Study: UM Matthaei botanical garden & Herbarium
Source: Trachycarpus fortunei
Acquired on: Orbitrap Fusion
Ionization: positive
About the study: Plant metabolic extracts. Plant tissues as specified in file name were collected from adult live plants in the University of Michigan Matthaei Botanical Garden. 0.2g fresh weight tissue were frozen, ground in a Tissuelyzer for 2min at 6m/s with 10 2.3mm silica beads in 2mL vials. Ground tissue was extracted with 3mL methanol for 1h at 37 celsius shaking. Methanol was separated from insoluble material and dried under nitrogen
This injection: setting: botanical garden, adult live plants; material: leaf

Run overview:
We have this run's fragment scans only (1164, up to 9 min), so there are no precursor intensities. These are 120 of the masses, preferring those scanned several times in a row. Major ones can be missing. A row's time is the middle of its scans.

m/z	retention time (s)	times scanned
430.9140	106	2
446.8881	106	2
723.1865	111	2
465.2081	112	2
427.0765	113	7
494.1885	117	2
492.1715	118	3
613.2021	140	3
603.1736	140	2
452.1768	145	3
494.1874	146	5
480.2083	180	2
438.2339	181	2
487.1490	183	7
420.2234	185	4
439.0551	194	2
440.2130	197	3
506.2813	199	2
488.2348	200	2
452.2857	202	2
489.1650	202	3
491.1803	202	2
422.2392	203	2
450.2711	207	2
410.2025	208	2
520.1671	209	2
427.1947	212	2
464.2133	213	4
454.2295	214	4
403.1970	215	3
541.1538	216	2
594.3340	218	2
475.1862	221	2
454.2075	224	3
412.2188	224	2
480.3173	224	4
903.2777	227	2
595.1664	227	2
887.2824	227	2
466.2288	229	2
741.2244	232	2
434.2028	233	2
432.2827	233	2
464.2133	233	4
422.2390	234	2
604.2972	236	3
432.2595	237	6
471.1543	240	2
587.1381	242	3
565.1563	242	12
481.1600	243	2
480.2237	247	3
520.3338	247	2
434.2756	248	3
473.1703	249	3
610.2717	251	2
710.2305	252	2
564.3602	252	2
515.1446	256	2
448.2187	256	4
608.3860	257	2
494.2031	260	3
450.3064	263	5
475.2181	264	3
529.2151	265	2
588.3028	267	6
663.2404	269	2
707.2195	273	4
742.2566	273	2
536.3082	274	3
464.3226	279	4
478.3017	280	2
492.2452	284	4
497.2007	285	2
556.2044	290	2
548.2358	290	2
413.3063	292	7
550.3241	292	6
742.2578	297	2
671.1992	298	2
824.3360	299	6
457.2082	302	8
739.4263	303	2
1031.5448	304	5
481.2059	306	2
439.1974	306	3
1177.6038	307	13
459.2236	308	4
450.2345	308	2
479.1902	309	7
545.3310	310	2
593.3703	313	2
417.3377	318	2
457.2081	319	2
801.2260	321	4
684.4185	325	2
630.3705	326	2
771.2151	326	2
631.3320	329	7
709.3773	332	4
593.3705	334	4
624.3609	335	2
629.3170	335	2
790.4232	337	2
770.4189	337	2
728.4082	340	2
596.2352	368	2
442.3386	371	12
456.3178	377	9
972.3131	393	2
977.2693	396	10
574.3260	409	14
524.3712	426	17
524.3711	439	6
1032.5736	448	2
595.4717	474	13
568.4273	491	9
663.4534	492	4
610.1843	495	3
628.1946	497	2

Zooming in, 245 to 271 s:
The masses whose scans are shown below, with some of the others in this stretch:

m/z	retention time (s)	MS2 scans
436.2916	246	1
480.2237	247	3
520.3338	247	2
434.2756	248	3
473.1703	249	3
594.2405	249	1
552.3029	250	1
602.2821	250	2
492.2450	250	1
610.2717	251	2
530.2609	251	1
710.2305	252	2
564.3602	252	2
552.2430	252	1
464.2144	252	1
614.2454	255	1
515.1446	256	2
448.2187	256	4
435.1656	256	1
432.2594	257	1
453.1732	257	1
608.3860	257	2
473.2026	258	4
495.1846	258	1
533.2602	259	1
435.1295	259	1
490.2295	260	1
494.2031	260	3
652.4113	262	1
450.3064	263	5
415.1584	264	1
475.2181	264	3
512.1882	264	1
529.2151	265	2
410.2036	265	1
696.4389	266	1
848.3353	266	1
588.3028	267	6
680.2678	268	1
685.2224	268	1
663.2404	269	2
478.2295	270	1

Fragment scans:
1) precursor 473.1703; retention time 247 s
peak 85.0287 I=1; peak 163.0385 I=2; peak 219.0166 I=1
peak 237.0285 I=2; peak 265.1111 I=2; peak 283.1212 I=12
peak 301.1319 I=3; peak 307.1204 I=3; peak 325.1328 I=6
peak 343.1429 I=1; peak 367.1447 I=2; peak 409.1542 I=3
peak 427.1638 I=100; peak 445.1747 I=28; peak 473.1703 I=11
Mass differences fit CO to 445.1747, CH2O2 to 427.1638. Tentative formulas, best first: C27H25N2O6+, score 0.51. The first would be C27H24N2O6 as [M+H]+. Assuming C27H25N2O6+: peaks explained: 445.1747 C26H25N2O5+, 427.1638 C26H23N2O4+, 325.1328 C22H17N2O+.

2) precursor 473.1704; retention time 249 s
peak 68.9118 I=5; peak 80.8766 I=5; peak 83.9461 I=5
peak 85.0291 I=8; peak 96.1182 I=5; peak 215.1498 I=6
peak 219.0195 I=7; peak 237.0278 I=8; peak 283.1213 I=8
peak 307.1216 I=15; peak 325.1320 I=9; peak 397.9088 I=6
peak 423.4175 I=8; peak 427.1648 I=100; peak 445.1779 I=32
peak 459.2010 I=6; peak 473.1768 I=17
Mass differences fit CH2O2 to 427.1648. Tentative formulas, best first: C27H25N2O6+, score 0.64. The first would be C27H24N2O6 as [M+H]+. Assuming C27H25N2O6+: assigned product ions: 445.1779 C26H25N2O5+, 427.1648 C26H23N2O4+, 85.0291 C4H5O2+.

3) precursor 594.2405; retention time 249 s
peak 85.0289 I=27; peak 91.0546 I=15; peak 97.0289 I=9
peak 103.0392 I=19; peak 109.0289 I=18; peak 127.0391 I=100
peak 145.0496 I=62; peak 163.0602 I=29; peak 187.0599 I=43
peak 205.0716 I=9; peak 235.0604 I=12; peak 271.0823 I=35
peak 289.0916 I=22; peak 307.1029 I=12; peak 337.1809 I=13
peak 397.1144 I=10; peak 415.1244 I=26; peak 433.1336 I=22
C25H40NO15+; most likely C25H36O15 as [M+NH4]+. No structure assigned.
Annotated peaks: m/z 85.0289 C4H5O2+; m/z 91.0546 C7H7+; m/z 97.0289 C5H5O2+; m/z 103.0392 C4H7O3+; m/z 109.0289 C6H5O2+; m/z 127.0391 C6H7O3+; m/z 145.0496 C6H9O4+; m/z 163.0602 C6H11O5+; m/z 187.0599 C8H11O5+; m/z 205.0716 C8H13O6+; m/z 235.0604 C12H11O5+; m/z 271.0823 C12H15O7+; m/z 289.0916 C12H17O8+; m/z 307.1029 C12H19O9+; m/z 337.1809 C22H25O3+; m/z 415.1244 C18H23O11+ loss of C7H17NO4; m/z 433.1336 C18H25O12+ loss of C7H15NO3

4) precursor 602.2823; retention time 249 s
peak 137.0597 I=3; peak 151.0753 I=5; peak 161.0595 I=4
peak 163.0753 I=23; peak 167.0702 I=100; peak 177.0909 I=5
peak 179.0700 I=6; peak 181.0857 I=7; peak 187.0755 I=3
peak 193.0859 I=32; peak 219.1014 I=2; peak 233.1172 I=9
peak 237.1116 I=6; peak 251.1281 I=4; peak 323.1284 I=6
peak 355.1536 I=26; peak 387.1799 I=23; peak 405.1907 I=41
[M+NH4]+ of C28H40O13; a weak lead is COc1cc(CC(CO)C(COC2OC(CO)C(O)C(O)C2O)Cc2cc(OC)c(O)c(OC)c2)cc(OC)c1O or something close to it. Class: Lignan glycosides.
Annotated peaks: m/z 151.0753 C9H11O2+; m/z 161.0595 C10H9O2+; m/z 163.0753 C10H11O2+; m/z 167.0702 C9H11O3+; m/z 177.0909 C11H13O2+; m/z 179.0700 C10H11O3+; m/z 181.0857 C10H13O3+; m/z 193.0859 C11H13O3+; m/z 233.1172 C14H17O3+; m/z 237.1116 C13H17O4+; m/z 323.1284 C20H19O4+; m/z 405.1907 C22H29O7+ loss of C6H15NO6
Ranked candidates for C28H40O13 [M+NH4]+: COc1cc(CC(CO)C(COC2OC(CO)C(O)C(O)C2O)Cc2cc(OC)c(O)c(OC)c2)cc(OC)c1O, p=0.23; COCC(Cc1cc(OC)c(O)c(OC)c1)C(COC1OC(CO)C(O)C(O)C1O)Cc1cc(O)c(O)c(OC)c1, p=0.04; COc1cc(CC(CO)C(CO)Cc2cc(OC)c(OC3OC(CO)C(O)C(O)C3O)c(OC)c2)cc(OC)c1O, p=0.03; something else, p=0.70

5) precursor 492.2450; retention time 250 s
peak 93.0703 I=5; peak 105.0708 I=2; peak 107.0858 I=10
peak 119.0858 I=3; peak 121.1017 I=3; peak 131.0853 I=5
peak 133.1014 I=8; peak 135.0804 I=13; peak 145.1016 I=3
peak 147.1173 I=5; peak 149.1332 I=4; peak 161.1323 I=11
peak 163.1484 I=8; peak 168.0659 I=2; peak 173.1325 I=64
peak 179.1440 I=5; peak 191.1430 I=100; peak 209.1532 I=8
C22H38NO11+; most likely C22H34O11 as [M+NH4]+. No structure assigned. A better scan would help confirm this.
Annotated peaks: m/z 93.0703 C7H9+; m/z 107.0858 C8H11+; m/z 131.0853 C10H11+; m/z 133.1014 C10H13+; m/z 135.0804 C9H11O+; m/z 147.1173 C11H15+; m/z 161.1323 C12H17+; m/z 163.1484 C12H19+; m/z 173.1325 C13H17+; m/z 179.1440 C12H19O+; m/z 191.1430 C13H19O+; m/z 209.1532 C13H21O2+

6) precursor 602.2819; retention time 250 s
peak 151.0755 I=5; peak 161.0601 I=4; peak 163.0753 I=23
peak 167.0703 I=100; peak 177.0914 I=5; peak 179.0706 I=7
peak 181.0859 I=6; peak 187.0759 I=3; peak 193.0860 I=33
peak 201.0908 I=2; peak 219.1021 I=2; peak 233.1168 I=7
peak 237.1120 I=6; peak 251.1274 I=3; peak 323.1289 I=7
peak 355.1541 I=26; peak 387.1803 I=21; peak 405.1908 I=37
[M+NH4]+ of C28H40O13; a weak lead is COc1cc(CC(CO)C(COC2OC(CO)C(O)C(O)C2O)Cc2cc(OC)c(O)c(OC)c2)cc(OC)c1O or something close to it.
Annotated peaks: m/z 151.0755 C9H11O2+; m/z 161.0601 C10H9O2+; m/z 163.0753 C10H11O2+; m/z 167.0703 C9H11O3+; m/z 177.0914 C11H13O2+; m/z 179.0706 C10H11O3+; m/z 181.0859 C10H13O3+; m/z 193.0860 C11H13O3+; m/z 233.1168 C14H17O3+; m/z 237.1120 C13H17O4+; m/z 323.1289 C20H19O4+; m/z 405.1908 C22H29O7+ loss of C6H15NO6
Ranked candidates for C28H40O13 [M+NH4]+: COc1cc(CC(CO)C(COC2OC(CO)C(O)C(O)C2O)Cc2cc(OC)c(O)c(OC)c2)cc(OC)c1O, p=0.23; COCC(Cc1cc(OC)c(O)c(OC)c1)C(COC1OC(CO)C(O)C(O)C1O)Cc1cc(O)c(O)c(OC)c1, p=0.04; COc1cc(CC(CO)C(CO)Cc2cc(OC)c(OC3OC(CO)C(O)C(O)C3O)c(OC)c2)cc(OC)c1O, p=0.03; something else, p=0.70

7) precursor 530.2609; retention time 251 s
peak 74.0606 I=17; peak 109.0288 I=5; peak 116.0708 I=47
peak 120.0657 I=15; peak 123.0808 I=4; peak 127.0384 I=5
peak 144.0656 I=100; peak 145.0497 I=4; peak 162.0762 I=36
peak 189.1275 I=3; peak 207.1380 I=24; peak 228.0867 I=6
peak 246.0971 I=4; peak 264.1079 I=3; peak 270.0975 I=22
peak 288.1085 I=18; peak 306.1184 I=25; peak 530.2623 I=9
Tentative formulas, best first: C25H40NO11+, score 0.78; C26H44NO6S2+, score 0.10. Assuming C25H40NO11+: peaks explained: 306.1184 C12H20NO8+, 288.1085 C12H18NO7+, 270.0975 C12H16NO6+, 246.0971 C10H16NO6+, 228.0867 C10H14NO5+, 207.1380 C13H19O2+, 162.0762 C6H12NO4+, 127.0384 C6H7O3+, 123.0808 C8H11O+, 109.0288 C6H5O2+.

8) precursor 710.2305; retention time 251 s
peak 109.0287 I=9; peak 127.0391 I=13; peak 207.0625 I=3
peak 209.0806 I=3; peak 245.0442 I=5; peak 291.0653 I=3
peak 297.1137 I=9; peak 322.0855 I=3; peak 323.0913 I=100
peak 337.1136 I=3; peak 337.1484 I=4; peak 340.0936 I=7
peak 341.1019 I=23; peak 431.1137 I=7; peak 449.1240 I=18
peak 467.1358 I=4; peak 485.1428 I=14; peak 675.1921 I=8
C32H40NO17+; most likely C32H36O17 as [M+NH4]+. No structure assigned.
Annotated peaks: m/z 109.0287 C6H5O2+; m/z 127.0391 C6H7O3+; m/z 245.0442 C13H9O5+; m/z 297.1137 C18H17O4+; m/z 323.0913 C19H15O5+; m/z 337.1484 C14H25O9+; m/z 341.1019 C19H17O6+; m/z 485.1428 C25H25O10+; m/z 675.1921 C32H35O16+ loss of H2O + NH3

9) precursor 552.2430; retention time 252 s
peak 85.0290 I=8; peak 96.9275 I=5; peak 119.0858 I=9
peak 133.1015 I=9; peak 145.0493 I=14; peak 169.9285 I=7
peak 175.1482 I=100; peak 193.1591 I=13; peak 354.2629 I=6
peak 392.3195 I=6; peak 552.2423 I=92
Fragments with one fitting formula: 133.1015 C10H13+, 119.0858 C9H11+, 85.0290 C4H5O2+. Tentative formulas, best first: C27H38NO11+, score 0.15.

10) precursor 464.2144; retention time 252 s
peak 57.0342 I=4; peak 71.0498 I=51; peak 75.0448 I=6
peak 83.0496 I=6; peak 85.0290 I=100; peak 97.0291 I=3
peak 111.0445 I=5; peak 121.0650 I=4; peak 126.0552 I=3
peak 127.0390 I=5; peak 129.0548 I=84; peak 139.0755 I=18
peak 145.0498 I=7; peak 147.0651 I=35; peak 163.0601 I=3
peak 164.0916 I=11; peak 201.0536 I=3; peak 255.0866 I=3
C20H34NO11+; most likely C20H30O11 as [M+NH4]+. No structure assigned.
Annotated peaks: m/z 71.0498 C4H7O+; m/z 75.0448 C3H7O2+; m/z 83.0496 C5H7O+; m/z 85.0290 C4H5O2+; m/z 111.0445 C6H7O2+; m/z 121.0650 C8H9O+; m/z 127.0390 C6H7O3+; m/z 129.0548 C6H9O3+; m/z 139.0755 C8H11O2+; m/z 145.0498 C6H9O4+; m/z 147.0651 C6H11O4+; m/z 164.0916 C6H14NO4+
Ranked candidates for C20H30O11 [M+NH4]+: crosatoside B, CC1OC(OC2C(OCCc3ccc(O)cc3)OC(CO)C(O)C2O)C(O)C(O)C1O, p=0.08; CC1OC(OCC2OC(Oc3ccc(CCO)cc3)C(O)C(O)C2O)C(O)C(O)C1O, p=0.07; CC1OC(OCC2OC(OCCc3ccc(O)cc3)C(O)C(O)C2O)C(O)C(O)C1O, p=0.05; something else, p=0.80

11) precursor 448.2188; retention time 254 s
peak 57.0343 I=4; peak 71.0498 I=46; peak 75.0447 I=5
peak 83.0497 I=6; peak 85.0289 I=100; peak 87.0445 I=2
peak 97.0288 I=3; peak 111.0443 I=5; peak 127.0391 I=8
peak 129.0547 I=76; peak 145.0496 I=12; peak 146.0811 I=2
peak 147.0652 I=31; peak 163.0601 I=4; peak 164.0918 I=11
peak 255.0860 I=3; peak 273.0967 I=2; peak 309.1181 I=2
[M+NH4]+ of C20H30O10; a weak lead is CC1OC(OC2C(O)C(CO)OC(OCCc3ccccc3)C2O)C(O)C(O)C1O or something close to it. Class: Organooxygen compounds.
Annotated peaks: m/z 57.0343 C3H5O+; m/z 71.0498 C4H7O+; m/z 75.0447 C3H7O2+; m/z 83.0497 C5H7O+; m/z 85.0289 C4H5O2+; m/z 111.0443 C6H7O2+; m/z 127.0391 C6H7O3+; m/z 129.0547 C6H9O3+; m/z 145.0496 C6H9O4+; m/z 147.0652 C6H11O4+; m/z 164.0918 C6H14NO4+

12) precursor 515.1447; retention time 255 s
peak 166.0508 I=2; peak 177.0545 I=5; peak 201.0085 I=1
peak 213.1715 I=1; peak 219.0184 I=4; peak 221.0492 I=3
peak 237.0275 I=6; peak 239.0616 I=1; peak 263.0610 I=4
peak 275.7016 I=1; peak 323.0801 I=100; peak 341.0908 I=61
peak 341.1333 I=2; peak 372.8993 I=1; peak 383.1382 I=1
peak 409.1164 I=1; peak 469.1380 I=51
Mass differences fit CH2O2 to 469.1380. Tentative formulas, best first: C28H23N2O8+, score 0.46.

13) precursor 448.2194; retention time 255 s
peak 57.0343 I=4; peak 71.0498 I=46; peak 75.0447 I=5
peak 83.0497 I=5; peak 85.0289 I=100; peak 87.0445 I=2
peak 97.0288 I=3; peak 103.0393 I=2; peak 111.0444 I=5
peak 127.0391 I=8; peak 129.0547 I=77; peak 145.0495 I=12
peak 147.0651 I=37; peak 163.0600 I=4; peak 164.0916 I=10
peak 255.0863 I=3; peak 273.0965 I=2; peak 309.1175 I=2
[M+NH4]+ of C20H30O10; a weak lead is CC1OC(OC2C(O)C(CO)OC(OCCc3ccccc3)C2O)C(O)C(O)C1O or something close to it.
Annotated peaks: m/z 57.0343 C3H5O+; m/z 71.0498 C4H7O+; m/z 75.0447 C3H7O2+; m/z 83.0497 C5H7O+; m/z 85.0289 C4H5O2+; m/z 111.0444 C6H7O2+; m/z 127.0391 C6H7O3+; m/z 129.0547 C6H9O3+; m/z 145.0495 C6H9O4+; m/z 147.0651 C6H11O4+; m/z 163.0600 C6H11O5+; m/z 164.0916 C6H14NO4+

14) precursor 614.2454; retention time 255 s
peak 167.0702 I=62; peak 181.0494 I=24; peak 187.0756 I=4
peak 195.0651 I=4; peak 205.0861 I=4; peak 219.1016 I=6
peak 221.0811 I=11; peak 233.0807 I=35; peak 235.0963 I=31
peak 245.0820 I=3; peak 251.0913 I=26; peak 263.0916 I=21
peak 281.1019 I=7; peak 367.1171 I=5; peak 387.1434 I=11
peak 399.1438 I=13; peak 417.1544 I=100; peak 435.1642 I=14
[M+NH4]+ of C28H36O14; a weak lead is COc1cc(C(=O)C2COC(c3cc(OC)c(OC4OC(CO)C(O)C(O)C4O)c(OC)c3)C2CO)cc(OC)c1O or something close to it. Class: Lignan glycosides.
Annotated peaks: m/z 167.0702 C9H11O3+; m/z 181.0494 C9H9O4+; m/z 205.0861 C12H13O3+; m/z 219.1016 C13H15O3+; m/z 221.0811 C12H13O4+; m/z 233.0807 C13H13O4+; m/z 235.0963 C13H15O4+; m/z 251.0913 C13H15O5+; m/z 263.0916 C14H15O5+; m/z 281.1019 C14H17O6+; m/z 387.1434 C21H23O7+; m/z 417.1544 C22H25O8+ loss of C6H15NO6; m/z 435.1642 C22H27O9+ loss of C6H13NO5

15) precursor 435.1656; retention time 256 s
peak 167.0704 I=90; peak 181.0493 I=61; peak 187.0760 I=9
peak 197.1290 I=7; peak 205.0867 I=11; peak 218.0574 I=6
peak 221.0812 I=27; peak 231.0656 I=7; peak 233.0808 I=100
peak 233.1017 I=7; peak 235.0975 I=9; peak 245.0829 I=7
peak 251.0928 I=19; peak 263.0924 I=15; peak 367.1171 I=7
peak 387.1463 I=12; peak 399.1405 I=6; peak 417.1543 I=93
[M+H]+ of C22H26O9; a weak lead is Ciwujiatone, COc1cc(C(=O)C2COC(c3cc(OC)c(O)c(OC)c3)C2CO)cc(OC)c1O or something close to it.
Annotated peaks: m/z 167.0704 C9H11O3+; m/z 181.0493 C9H9O4+; m/z 187.0760 C12H11O2+; m/z 205.0867 C12H13O3+; m/z 221.0812 C12H13O4+; m/z 231.0656 C13H11O4+; m/z 233.0808 C13H13O4+; m/z 233.1017 C10H17O6+; m/z 235.0975 C13H15O4+; m/z 251.0928 C13H15O5+ loss of C9H12O4; m/z 263.0924 C14H15O5+ loss of C8H12O4; m/z 367.1171 C21H19O6+; m/z 417.1543 C22H25O8+ loss of H2O
Ranked candidates for C22H26O9 [M+H]+: Ciwujiatone, COc1cc(C(=O)C2COC(c3cc(OC)c(O)c(OC)c3)C2CO)cc(OC)c1O, p=0.37; COc1cc(C2OCC3C2COC3(O)c2cc(OC)c(O)c(OC)c2)cc(OC)c1O (in silico), p=0.03; something else, p=0.60

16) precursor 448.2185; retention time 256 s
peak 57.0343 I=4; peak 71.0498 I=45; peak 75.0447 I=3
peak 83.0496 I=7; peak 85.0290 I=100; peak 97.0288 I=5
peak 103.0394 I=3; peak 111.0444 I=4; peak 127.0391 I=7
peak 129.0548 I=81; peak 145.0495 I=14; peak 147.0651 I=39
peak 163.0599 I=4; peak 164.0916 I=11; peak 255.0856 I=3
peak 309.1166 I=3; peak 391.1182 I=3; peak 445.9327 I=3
[M+NH4]+ of C20H30O10; a weak lead is CC1OC(OC2C(O)C(CO)OC(OCCc3ccccc3)C2O)C(O)C(O)C1O or something close to it.
Annotated peaks: m/z 71.0498 C4H7O+; m/z 83.0496 C5H7O+; m/z 85.0290 C4H5O2+; m/z 97.0288 C5H5O2+; m/z 111.0444 C6H7O2+; m/z 127.0391 C6H7O3+; m/z 129.0548 C6H9O3+; m/z 145.0495 C6H9O4+; m/z 147.0651 C6H11O4+; m/z 163.0599 C6H11O5+; m/z 164.0916 C6H14NO4+

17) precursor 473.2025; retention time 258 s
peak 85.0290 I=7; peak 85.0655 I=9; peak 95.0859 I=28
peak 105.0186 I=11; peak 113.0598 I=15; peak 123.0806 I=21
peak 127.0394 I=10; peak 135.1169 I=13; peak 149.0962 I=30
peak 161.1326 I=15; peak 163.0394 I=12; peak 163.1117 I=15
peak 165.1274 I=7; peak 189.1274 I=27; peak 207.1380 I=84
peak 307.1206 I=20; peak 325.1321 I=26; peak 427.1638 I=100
C22H33O11+; most likely C22H32O11 as [M+H]+. No structure assigned.
Annotated peaks: m/z 85.0290 C4H5O2+; m/z 85.0655 C5H9O+; m/z 95.0859 C7H11+; m/z 105.0186 C3H5O4+; m/z 113.0598 C6H9O2+; m/z 123.0806 C8H11O+; m/z 127.0394 C6H7O3+; m/z 135.1169 C10H15+; m/z 149.0962 C10H13O+; m/z 161.1326 C12H17+; m/z 163.0394 C9H7O3+; m/z 163.1117 C11H15O+; m/z 165.1274 C11H17O+; m/z 189.1274 C13H17O+; m/z 207.1380 C13H19O2+

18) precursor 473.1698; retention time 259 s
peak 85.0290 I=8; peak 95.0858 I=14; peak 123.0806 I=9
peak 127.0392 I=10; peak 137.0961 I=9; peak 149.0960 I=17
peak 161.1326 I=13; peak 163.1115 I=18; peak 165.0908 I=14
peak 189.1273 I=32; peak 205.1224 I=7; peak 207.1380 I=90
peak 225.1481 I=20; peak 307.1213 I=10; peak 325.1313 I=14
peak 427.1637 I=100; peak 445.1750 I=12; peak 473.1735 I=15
Mass differences fit CO to 445.1750, CH2O2 to 427.1637. Fragments with one fitting formula: 161.1326 C12H17+, 137.0961 C9H13O+, 127.0392 C6H7O3+, 123.0806 C8H11O+, 95.0858 C7H11+, 85.0290 C4H5O2+. Tentative formulas, best first: C27H25N2O6+, score 0.17; C18H33O12S+, score 0.16.

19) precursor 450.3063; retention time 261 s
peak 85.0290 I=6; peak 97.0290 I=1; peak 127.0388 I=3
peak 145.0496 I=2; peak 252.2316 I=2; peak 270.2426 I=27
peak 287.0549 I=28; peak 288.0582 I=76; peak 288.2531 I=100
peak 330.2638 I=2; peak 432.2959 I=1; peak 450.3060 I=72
C22H44NO8+; most likely C22H43NO8 as [M+H]+. No structure assigned. A better scan would help confirm this.
Annotated peaks: m/z 85.0290 C4H5O2+; m/z 270.2426 C16H32NO2+ loss of C6H12O6; m/z 288.2531 C16H34NO3+ loss of C6H10O5; m/z 450.3060 C22H44NO8+ (precursor)

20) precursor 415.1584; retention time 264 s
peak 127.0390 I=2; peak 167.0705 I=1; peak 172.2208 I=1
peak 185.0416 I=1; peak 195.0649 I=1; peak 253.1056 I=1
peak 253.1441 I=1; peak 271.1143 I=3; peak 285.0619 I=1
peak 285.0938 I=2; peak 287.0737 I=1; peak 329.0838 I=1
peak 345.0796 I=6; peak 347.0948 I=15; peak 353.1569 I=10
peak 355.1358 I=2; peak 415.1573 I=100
C17H28NaO10+; most likely C17H28O10 as [M+Na]+. No structure assigned.
Annotated peaks: m/z 127.0390 C6H7O3+; m/z 167.0705 C9H11O3+; m/z 185.0416 C6H10NaO5+; m/z 195.0649 C10H11O4+; m/z 253.1056 C11H18NaO5+ loss of C6H10O5; m/z 253.1441 C14H21O4+ loss of C3H7NaO6; m/z 271.1143 C11H20NaO6+ loss of C6H8O4; m/z 285.0938 C11H18NaO7+ loss of C6H10O3; m/z 287.0737 C10H16NaO8+ loss of C7H12O2; m/z 329.0838 C12H18NaO9+ loss of C5H10O; m/z 345.0796 C12H18NaO10+ loss of C5H10; m/z 347.0948 C12H20NaO10+ loss of C5H8; m/z 353.1569 C16H26NaO7+ loss of CH2O3; m/z 355.1358 C15H24NaO8+ loss of C2H4O2; m/z 415.1573 C17H28NaO10+ (precursor)
Ranked candidates for C17H28O10 [M+Na]+: C=CC(C)(C)OC1OC(COC(=O)CC(C)(O)CC(=O)O)C(O)C(O)C1O (in silico), p=0.14; CC(C)=CCOC1OC(COC(=O)CC(C)(O)CC(=O)O)C(O)C(O)C1O (in silico), p=0.04; something else, p=0.82

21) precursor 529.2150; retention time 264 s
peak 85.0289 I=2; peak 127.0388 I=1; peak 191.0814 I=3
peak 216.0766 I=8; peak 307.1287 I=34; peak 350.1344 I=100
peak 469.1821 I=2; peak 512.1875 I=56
C22H33N4O11+; most likely C22H29N3O11 as [M+NH4]+. No structure assigned.
Annotated peaks: m/z 216.0766 C11H10N3O2+; m/z 307.1287 C15H19N2O5+; m/z 350.1344 C16H20N3O6+ loss of C6H13NO5; m/z 512.1875 C22H30N3O11+ loss of NH3

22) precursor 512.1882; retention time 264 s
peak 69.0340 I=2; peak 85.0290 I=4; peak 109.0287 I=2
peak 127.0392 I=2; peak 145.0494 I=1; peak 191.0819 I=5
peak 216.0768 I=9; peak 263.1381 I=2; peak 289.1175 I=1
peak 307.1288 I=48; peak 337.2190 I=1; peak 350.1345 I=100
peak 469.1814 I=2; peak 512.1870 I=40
Elutes with scan 21, and the two masses fit one molecule, C22H29N3O11, as [M+NH4]+ there and [M+H]+ here. The ion is then C22H30N3O11+.
Annotated peaks: m/z 85.0290 C4H5O2+; m/z 191.0819 C10H11N2O2+; m/z 216.0768 C11H10N3O2+; m/z 307.1288 C15H19N2O5+; m/z 350.1345 C16H20N3O6+ loss of C6H10O5; m/z 512.1870 C22H30N3O11+ (precursor)

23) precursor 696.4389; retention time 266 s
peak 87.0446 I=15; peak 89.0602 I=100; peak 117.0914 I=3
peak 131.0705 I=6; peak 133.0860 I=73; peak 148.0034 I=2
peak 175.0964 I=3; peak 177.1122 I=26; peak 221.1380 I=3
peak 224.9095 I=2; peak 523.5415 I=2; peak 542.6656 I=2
Likely HO-PEG15-OH, OCCOCCOCCOCCOCCOCCOCCOCCOCCOCCOCCOCCOCCOCCOCCO (C30H62O16, [M+NH4]+). Class: Organooxygen compounds.
Annotated peaks: m/z 87.0446 C4H7O2+; m/z 89.0602 C4H9O2+ from *CCOCCO; m/z 131.0705 C6H11O3+; m/z 133.0860 C6H13O3+ from *CCOCCOCCO; m/z 177.1122 C8H17O4+ from *CCOCCOCCOCCO
Ranked candidates for C30H62O16 [M+NH4]+: HO-PEG15-OH, OCCOCCOCCOCCOCCOCCOCCOCCOCCOCCOCCOCCOCCOCCOCCO, p=0.89; something else, p=0.11

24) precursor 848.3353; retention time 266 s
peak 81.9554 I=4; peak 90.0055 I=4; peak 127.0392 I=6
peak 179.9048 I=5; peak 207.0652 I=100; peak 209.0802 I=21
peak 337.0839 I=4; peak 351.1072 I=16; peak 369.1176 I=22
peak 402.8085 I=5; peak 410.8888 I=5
C41H54NO18+; most likely C41H50O18 as [M+NH4]+. No structure assigned.
Annotated peaks: m/z 127.0392 C6H7O3+; m/z 207.0652 C11H11O4+; m/z 209.0802 C11H13O4+; m/z 351.1072 C17H19O8+; m/z 369.1176 C17H21O9+

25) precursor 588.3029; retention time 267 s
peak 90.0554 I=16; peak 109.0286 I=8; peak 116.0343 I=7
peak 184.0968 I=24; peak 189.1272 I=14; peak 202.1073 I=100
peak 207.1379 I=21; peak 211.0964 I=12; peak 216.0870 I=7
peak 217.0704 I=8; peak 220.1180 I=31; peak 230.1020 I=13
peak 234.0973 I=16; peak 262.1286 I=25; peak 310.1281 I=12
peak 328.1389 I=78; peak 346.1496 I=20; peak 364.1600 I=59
The ion is C28H46NO12+.
Annotated peaks: m/z 90.0554 C3H8NO2+; m/z 109.0286 C6H5O2+; m/z 116.0343 C4H6NO3+; m/z 184.0968 C9H14NO3+; m/z 189.1272 C13H17O+; m/z 202.1073 C9H16NO4+; m/z 207.1379 C13H19O2+; m/z 211.0964 C11H15O4+; m/z 216.0870 C9H14NO5+; m/z 217.0704 C9H13O6+; m/z 220.1180 C9H18NO5+; m/z 230.1020 C10H16NO5+; m/z 234.0973 C9H16NO6+; m/z 262.1286 C11H20NO6+; m/z 310.1281 C15H20NO6+; m/z 328.1389 C15H22NO7+; m/z 346.1496 C15H24NO8+; m/z 364.1600 C15H26NO9+

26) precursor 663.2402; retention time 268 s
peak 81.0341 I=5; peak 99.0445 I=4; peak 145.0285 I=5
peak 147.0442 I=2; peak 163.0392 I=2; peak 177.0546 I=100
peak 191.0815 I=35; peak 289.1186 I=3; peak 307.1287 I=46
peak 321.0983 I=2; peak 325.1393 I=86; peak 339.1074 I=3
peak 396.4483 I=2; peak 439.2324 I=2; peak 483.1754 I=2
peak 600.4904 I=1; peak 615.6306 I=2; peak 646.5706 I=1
The ion is C31H39N2O14+.
Annotated peaks: m/z 81.0341 C5H5O+; m/z 99.0445 C5H7O2+; m/z 145.0285 C9H5O2+; m/z 177.0546 C10H9O3+; m/z 191.0815 C10H11N2O2+; m/z 307.1287 C15H19N2O5+; m/z 325.1393 C15H21N2O6+

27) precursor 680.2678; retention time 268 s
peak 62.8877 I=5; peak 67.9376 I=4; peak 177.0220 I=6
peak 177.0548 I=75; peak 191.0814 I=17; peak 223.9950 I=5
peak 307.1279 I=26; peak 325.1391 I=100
The ion is C31H42N3O14+. This ion alone may not settle the call.
Annotated peaks: m/z 177.0548 C10H9O3+; m/z 191.0814 C10H11N2O2+; m/z 307.1279 C15H19N2O5+; m/z 325.1391 C15H21N2O6+

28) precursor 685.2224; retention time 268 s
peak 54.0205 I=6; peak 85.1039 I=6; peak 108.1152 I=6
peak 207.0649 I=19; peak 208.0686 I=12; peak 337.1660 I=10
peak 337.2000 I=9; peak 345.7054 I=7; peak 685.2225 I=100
C31H38N2NaO14+; most likely C31H38N2O14 as [M+Na]+. No structure assigned. This ion alone may not settle the call.
Annotated peaks: m/z 207.0649 C11H11O4+; m/z 337.1660 C18H25O6+; m/z 685.2225 C31H38N2NaO14+ (precursor)

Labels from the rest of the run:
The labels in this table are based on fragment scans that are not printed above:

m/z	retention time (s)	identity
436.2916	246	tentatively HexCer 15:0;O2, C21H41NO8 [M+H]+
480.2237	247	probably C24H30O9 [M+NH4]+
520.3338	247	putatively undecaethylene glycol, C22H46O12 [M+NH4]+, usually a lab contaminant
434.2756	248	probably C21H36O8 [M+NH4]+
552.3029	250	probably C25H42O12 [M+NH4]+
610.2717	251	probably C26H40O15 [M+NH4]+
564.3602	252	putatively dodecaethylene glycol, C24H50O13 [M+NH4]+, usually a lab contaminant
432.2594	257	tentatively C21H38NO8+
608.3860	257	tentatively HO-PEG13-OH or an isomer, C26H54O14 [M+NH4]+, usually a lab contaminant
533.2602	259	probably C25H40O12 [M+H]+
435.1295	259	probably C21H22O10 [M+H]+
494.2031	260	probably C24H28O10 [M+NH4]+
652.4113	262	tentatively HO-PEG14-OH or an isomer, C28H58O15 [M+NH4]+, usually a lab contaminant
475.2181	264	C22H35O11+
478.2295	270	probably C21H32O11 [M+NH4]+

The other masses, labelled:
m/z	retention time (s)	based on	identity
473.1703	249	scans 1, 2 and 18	no label
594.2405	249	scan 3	probably C25H36O15 [M+NH4]+
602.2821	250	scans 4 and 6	tentatively COc1cc(CC(CO)C(COC2OC(CO)C(O)C(O)C2O)Cc2cc(OC)c(O)c(OC)c2)cc(OC)c1O or an isomer, C28H40O13 [M+NH4]+
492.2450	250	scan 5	probably C22H34O11 [M+NH4]+
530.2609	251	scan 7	no label
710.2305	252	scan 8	probably C32H36O17 [M+NH4]+
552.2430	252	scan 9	no label
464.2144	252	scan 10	probably C20H30O11 [M+NH4]+
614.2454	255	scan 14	tentatively COc1cc(C(=O)C2COC(c3cc(OC)c(OC4OC(CO)C(O)C(O)C4O)c(OC)c3)C2CO)cc(OC)c1O or an isomer, C28H36O14 [M+NH4]+
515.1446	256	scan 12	no label
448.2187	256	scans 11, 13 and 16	tentatively CC1OC(OC2C(O)C(CO)OC(OCCc3ccccc3)C2O)C(O)C(O)C1O or an isomer, C20H30O10 [M+NH4]+
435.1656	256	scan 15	tentatively Ciwujiatone or an isomer, C22H26O9 [M+H]+
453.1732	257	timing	probably [M+Na]+ of the molecule that gives 448.2187 (C20H30O10)
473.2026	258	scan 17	probably C22H32O11 [M+H]+
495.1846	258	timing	probably [M+Na]+ of the molecule that gives 473.2026 (C22H32O11)
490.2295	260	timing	probably [M+NH4]+ of the molecule that gives 473.2026 (C22H32O11)
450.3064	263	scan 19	probably C22H43NO8 [M+H]+
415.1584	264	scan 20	probably C17H28O10 [M+Na]+
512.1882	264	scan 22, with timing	probably [M+H]+ of the molecule that gives 529.2151 (C22H29N3O11)
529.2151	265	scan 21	probably C22H29N3O11 [M+NH4]+
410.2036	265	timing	probably [M+NH4]+ of the molecule that gives 415.1584 (C17H28O10)
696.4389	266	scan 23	likely HO-PEG15-OH, C30H62O16 [M+NH4]+, usually a lab contaminant
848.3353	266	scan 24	probably C41H50O18 [M+NH4]+
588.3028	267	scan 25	C28H46NO12+
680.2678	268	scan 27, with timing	probably [M+NH4]+ of the molecule that gives 685.2224 (C31H38N2O14)
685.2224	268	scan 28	probably C31H38N2O14 [M+Na]+
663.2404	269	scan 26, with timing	probably [M+H]+ of the molecule that gives 685.2224 (C31H38N2O14)

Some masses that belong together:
- At 256 s, 2 masses probably come from one molecule, tentatively CC1OC(OC2C(O)C(CO)OC(OCCc3ccccc3)C2O)C(O)C(O)C1O or an isomer (C20H30O10): 448.2187 [M+NH4]+ and 453.1732 [M+Na]+.
- At 258 s, 3 masses probably come from one molecule, C22H32O11: 473.2026 [M+H]+, 495.1846 [M+Na]+ and 490.2295 [M+NH4]+.
- At 264 s, 2 masses probably come from one molecule, C17H28O10: 415.1584 [M+Na]+ and 410.2036 [M+NH4]+.
- At 265 s, 2 masses probably come from one molecule, C22H29N3O11: 529.2151 [M+NH4]+ and 512.1882 [M+H]+.
- At 268 s, 3 masses probably come from one molecule, C31H38N2O14: 685.2224 [M+Na]+, 663.2404 [M+H]+ and 680.2678 [M+NH4]+.